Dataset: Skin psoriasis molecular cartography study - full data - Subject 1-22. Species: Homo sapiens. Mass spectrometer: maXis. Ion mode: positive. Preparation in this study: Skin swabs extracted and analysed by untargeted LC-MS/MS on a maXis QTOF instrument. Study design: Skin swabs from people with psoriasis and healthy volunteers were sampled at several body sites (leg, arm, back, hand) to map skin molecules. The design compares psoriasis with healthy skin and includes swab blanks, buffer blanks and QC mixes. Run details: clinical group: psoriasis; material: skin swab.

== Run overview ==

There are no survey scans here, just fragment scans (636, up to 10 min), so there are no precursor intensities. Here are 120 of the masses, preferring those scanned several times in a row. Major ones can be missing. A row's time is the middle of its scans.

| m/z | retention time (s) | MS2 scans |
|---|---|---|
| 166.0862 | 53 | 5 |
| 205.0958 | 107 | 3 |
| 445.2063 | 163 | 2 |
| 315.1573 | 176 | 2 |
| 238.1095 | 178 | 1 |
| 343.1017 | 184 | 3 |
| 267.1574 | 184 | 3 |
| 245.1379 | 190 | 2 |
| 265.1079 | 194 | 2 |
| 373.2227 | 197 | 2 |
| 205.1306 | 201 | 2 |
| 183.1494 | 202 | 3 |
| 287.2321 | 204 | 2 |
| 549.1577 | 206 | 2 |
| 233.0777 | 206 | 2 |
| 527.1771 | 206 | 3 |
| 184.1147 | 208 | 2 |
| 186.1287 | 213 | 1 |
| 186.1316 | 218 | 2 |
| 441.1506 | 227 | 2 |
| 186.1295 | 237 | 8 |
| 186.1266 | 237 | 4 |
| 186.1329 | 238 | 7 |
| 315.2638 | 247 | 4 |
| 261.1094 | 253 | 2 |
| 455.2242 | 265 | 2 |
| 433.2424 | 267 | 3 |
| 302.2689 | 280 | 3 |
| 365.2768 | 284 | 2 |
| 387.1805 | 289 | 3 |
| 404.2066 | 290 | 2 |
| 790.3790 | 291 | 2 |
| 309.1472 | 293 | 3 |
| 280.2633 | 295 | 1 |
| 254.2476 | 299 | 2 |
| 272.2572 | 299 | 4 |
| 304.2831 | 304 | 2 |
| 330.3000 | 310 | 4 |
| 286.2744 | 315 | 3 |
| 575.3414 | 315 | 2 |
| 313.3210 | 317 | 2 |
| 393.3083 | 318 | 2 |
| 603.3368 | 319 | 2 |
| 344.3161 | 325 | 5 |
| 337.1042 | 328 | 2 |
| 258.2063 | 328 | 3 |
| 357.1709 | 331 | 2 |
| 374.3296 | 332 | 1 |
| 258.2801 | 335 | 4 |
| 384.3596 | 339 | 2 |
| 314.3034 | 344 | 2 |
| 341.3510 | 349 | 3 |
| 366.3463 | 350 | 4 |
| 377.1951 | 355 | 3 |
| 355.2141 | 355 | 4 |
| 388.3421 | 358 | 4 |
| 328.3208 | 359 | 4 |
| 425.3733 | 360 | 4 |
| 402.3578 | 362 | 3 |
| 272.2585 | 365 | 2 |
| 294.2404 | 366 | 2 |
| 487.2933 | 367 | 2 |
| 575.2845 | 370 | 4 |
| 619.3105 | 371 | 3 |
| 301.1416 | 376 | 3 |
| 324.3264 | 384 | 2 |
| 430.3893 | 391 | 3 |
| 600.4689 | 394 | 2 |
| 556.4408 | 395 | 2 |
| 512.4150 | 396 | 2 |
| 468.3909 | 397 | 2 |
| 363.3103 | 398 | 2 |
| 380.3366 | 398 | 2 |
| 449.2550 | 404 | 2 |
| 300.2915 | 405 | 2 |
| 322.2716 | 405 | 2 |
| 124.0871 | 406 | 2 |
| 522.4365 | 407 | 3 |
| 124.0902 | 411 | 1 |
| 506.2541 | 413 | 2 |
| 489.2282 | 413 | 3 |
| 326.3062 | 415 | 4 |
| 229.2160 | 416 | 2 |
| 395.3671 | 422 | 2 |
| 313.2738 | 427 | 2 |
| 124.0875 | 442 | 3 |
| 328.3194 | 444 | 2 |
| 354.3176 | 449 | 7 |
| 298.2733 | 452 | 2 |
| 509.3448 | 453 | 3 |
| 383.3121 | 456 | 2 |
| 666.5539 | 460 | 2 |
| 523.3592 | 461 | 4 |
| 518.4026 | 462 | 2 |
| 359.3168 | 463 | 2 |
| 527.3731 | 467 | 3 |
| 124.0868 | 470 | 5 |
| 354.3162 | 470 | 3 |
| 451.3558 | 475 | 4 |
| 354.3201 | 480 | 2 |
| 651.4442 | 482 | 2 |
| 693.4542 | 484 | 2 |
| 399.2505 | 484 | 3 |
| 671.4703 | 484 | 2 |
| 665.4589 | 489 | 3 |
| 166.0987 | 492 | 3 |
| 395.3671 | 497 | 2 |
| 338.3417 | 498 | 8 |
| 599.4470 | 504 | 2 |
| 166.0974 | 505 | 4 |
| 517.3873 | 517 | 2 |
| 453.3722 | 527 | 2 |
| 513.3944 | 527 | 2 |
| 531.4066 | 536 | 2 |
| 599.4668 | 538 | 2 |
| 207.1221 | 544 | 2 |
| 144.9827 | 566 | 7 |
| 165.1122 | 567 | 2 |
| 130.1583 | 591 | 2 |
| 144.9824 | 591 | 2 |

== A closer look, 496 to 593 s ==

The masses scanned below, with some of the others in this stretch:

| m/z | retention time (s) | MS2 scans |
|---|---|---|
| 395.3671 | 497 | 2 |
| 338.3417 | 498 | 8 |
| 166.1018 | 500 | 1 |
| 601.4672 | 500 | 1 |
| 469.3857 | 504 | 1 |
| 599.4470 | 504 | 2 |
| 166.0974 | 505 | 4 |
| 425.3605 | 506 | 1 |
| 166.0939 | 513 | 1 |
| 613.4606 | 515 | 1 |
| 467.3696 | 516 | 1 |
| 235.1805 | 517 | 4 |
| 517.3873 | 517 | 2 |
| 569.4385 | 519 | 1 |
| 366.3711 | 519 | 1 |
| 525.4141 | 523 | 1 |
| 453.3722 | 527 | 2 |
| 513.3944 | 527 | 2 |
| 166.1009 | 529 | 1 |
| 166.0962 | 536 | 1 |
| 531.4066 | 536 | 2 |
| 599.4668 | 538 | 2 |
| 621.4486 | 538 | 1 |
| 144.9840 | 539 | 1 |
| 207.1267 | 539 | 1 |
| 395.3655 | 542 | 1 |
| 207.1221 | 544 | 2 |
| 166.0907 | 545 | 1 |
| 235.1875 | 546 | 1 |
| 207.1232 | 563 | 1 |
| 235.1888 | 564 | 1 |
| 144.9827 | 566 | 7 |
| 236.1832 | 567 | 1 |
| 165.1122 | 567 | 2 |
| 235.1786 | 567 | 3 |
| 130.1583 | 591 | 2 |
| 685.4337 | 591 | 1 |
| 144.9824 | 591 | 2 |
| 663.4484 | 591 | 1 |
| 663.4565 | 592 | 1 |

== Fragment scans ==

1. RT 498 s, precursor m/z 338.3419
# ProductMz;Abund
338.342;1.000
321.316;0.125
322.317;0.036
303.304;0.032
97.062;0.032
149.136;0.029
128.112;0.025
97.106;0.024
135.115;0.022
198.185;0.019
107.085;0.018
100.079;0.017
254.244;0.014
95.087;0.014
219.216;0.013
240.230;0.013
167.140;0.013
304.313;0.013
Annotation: Probably FA 22:1 amide, C22H43NO, as [M+H]+.

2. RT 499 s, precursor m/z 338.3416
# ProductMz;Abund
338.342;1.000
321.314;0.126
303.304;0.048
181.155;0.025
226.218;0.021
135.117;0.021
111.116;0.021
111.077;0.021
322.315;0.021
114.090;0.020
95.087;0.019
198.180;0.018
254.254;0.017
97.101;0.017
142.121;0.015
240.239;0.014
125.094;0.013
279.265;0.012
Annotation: Likely formula C22H43NO ([M+H]+, ion C22H44NO+). Likely class: Fatty Acyls.
Fragment ions: m/z 338.342 C22H44NO+ (precursor); m/z 321.314 C22H41O+; m/z 303.304 C22H39+; m/z 226.218 C14H28NO+; m/z 135.117 C10H15+; m/z 114.090 C6H12NO+; m/z 111.116 C8H15+; m/z 97.101 C7H13+; m/z 95.087 C7H11+

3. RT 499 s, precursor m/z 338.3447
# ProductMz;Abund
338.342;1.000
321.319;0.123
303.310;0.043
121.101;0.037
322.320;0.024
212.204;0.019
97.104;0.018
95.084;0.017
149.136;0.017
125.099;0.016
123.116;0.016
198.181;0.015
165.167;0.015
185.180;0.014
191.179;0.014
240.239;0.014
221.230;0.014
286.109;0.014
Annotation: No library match. No formula scored well. Mass differences fit NH3 to 321.319. Low-mass fragments fit 121.101 C9H13+.

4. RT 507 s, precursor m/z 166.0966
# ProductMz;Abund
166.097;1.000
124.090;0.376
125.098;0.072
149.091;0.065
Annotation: Tentative composition C8H12N3O+. A better scan would help confirm this.

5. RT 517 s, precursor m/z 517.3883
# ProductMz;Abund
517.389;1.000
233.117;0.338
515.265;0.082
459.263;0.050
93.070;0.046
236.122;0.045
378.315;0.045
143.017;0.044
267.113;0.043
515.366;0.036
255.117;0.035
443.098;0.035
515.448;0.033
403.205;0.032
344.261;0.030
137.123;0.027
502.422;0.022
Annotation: Likely formula C30H54O5 ([M+Na]+, ion C30H54NaO5+). A better scan would help confirm this.
Fragment ions: m/z 517.389 C30H54NaO5+ (precursor); m/z 378.315 C24H42O3+•; m/z 233.117 C14H17O3+; m/z 93.070 C7H9+

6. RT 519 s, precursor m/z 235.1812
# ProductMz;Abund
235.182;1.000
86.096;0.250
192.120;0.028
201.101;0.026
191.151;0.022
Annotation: Likely formula C14H22N2O ([M+H]+, ion C14H23N2O+).
Fragment ions: m/z 235.182 C14H23N2O+ (precursor); m/z 86.096 C5H12N+

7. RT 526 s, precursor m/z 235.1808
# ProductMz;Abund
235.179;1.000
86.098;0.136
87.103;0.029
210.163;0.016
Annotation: Tentative composition C14H23N2O+.
Fragment ions: m/z 235.179 C14H23N2O+ (precursor); m/z 86.098 C5H12N+

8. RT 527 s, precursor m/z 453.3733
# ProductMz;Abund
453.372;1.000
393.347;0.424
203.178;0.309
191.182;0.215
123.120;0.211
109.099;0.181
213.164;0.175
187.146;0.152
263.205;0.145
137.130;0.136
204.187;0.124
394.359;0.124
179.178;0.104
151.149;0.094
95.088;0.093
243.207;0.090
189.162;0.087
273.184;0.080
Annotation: Tentative composition C31H49O2+. A better scan would help confirm this.

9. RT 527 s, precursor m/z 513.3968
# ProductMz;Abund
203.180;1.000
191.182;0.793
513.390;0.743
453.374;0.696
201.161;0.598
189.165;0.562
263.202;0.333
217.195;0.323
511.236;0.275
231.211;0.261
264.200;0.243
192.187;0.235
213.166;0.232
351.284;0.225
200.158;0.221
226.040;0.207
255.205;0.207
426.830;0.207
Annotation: Tentative composition C33H53O4+.

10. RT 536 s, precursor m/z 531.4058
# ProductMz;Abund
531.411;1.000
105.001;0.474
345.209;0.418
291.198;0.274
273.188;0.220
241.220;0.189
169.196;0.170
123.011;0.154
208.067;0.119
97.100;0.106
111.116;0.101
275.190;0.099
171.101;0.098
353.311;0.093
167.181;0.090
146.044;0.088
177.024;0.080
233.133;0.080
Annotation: [M+H]+ of C30H58O5S; probably CCCCCCCCCCCCOC(=O)CCSCCC(=O)OCCCCCCC(O)CCCCC or a near isomer. Likely class: Carboxylic acids and derivatives.
Fragment ions: m/z 531.411 C30H59O5S+ (precursor); m/z 345.209 C18H33O4S+; m/z 291.198 C15H31O3S+; m/z 273.188 C15H29O2S+; m/z 171.101 C9H15O3+; m/z 169.196 C12H25+; m/z 123.011 C3H7O3S+; m/z 111.116 C8H15+; m/z 105.001 C3H5O2S+; m/z 97.100 C7H13+
Ranked candidates for C30H58O5S [M+H]+: 31% CCCCCCCCCCCCOC(=O)CCSCCC(=O)OCCCCCCC(O)CCCCC; 21% Didodecyl 3,3'-sulphinylbispropionate, CCCCCCCCCCCCOC(=O)CC[S+]([O-])CCC(=O)OCCCCCCCCCCCC; 48% none of these

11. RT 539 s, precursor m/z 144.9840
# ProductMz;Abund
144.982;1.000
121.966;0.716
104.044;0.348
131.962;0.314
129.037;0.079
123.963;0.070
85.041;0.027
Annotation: Tentative composition C5H2N2NaS+. A better scan would help confirm this. Some main peaks are unassigned, so the spectrum may be mixed.

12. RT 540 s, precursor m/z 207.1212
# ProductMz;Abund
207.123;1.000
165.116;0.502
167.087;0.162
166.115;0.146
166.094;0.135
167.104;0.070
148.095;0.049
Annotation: Tentative composition C8H16N4NaO+. This ion alone may not settle the call.

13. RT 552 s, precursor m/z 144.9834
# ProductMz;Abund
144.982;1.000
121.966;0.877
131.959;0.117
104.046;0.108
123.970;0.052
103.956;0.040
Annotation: Tentative composition C5H2N2NaS+. A better scan would help confirm this. Some main peaks are unassigned, so the spectrum may be mixed.

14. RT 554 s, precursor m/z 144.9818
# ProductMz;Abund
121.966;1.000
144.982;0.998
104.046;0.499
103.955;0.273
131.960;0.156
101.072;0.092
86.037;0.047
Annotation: Likely inorganic or metal-containing ion.

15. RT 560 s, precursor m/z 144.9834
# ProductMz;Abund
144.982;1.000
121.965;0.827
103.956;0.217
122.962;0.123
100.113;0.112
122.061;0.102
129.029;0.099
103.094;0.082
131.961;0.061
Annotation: Tentative composition C5H2N2NaS+. A better scan would help confirm this. Some main peaks are unassigned, so the spectrum may be mixed.

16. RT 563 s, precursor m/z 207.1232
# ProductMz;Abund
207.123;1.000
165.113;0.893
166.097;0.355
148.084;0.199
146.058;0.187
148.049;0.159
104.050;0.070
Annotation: Ion formula C10H15N4O+; adduct and structure open. A better scan would help confirm this.
Fragment ions: m/z 207.123 C10H15N4O+ (precursor); m/z 166.097 C8H12N3O+; m/z 165.113 C8H13N4+; m/z 146.058 C7H6N4+•; m/z 104.050 C7H6N+

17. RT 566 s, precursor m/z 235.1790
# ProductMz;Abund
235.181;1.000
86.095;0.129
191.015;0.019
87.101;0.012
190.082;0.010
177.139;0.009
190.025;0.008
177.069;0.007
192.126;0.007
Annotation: Likely formula C14H22N2O ([M+H]+, ion C14H23N2O+).
Fragment ions: m/z 235.181 C14H23N2O+ (precursor); m/z 177.139 C11H17N2+; m/z 86.095 C5H12N+

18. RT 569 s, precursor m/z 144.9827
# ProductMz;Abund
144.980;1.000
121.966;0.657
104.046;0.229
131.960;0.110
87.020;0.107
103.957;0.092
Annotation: Likely inorganic or metal-containing ion.

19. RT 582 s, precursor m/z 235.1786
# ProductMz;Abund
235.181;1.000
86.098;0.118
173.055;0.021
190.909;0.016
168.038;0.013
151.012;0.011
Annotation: Tentative composition C14H23N2O+. A better scan would help confirm this.

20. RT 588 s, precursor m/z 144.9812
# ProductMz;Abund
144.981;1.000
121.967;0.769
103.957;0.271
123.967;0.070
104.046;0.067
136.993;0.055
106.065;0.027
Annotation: Likely inorganic or metal-containing ion.

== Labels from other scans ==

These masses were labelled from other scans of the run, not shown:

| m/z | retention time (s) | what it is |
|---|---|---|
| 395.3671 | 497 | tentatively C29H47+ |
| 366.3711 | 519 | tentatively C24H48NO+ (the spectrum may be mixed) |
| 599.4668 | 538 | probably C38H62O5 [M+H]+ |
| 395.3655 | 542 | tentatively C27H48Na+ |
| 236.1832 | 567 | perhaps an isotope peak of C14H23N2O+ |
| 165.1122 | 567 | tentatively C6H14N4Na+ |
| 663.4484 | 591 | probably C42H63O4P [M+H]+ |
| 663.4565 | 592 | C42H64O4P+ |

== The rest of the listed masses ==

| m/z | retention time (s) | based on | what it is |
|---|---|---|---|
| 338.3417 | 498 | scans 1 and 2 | likely FA 22:1 amide, C22H43NO [M+H]+, usually a lab contaminant |
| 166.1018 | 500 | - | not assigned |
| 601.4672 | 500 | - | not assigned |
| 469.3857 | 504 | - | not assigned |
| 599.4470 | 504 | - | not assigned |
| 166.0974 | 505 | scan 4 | tentatively C8H12N3O+ |
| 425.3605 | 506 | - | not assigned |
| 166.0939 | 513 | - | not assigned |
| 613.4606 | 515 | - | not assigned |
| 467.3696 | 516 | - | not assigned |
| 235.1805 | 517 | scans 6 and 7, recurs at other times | probably C14H22N2O [M+H]+ (perhaps background, or a peak's tail) |
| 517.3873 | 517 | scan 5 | probably C30H54O5 [M+Na]+ |
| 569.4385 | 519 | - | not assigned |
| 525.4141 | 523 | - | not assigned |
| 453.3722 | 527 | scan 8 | tentatively C31H49O2+ |
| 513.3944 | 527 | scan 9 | tentatively C33H53O4+ |
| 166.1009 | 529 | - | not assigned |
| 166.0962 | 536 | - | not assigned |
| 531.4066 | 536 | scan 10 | likely CCCCCCCCCCCCOC(=O)CCSCCC(=O)OCCCCCCC(O)CCCCC or an isomer, C30H58O5S [M+H]+, usually a lab contaminant |
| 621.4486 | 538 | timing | probably [M+Na]+ of the molecule that gives 599.4668 (C38H62O5) |
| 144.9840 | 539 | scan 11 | tentatively C5H2N2NaS+ (the spectrum may be mixed) |
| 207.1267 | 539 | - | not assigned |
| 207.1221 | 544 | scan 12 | tentatively C8H16N4NaO+ |
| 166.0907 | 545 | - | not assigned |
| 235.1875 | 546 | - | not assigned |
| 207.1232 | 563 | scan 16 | probably C10H15N4O+ |
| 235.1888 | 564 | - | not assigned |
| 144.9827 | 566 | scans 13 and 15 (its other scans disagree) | tentatively C5H2N2NaS+ (the spectrum may be mixed) |
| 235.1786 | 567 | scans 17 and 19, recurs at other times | probably C14H22N2O [M+H]+ (perhaps background, or a peak's tail) |
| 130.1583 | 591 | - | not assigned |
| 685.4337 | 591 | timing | probably [M+Na]+ of the molecule that gives 663.4484 (C42H63O4P) |
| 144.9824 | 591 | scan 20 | probably an inorganic or metal-containing ion |

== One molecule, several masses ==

- At 538 s, 2 masses probably come from one molecule, C38H62O5: 599.4668 [M+H]+ and 621.4486 [M+Na]+.
- At 591 s, 2 masses probably come from one molecule, C42H63O4P: 663.4484 [M+H]+ and 685.4337 [M+Na]+.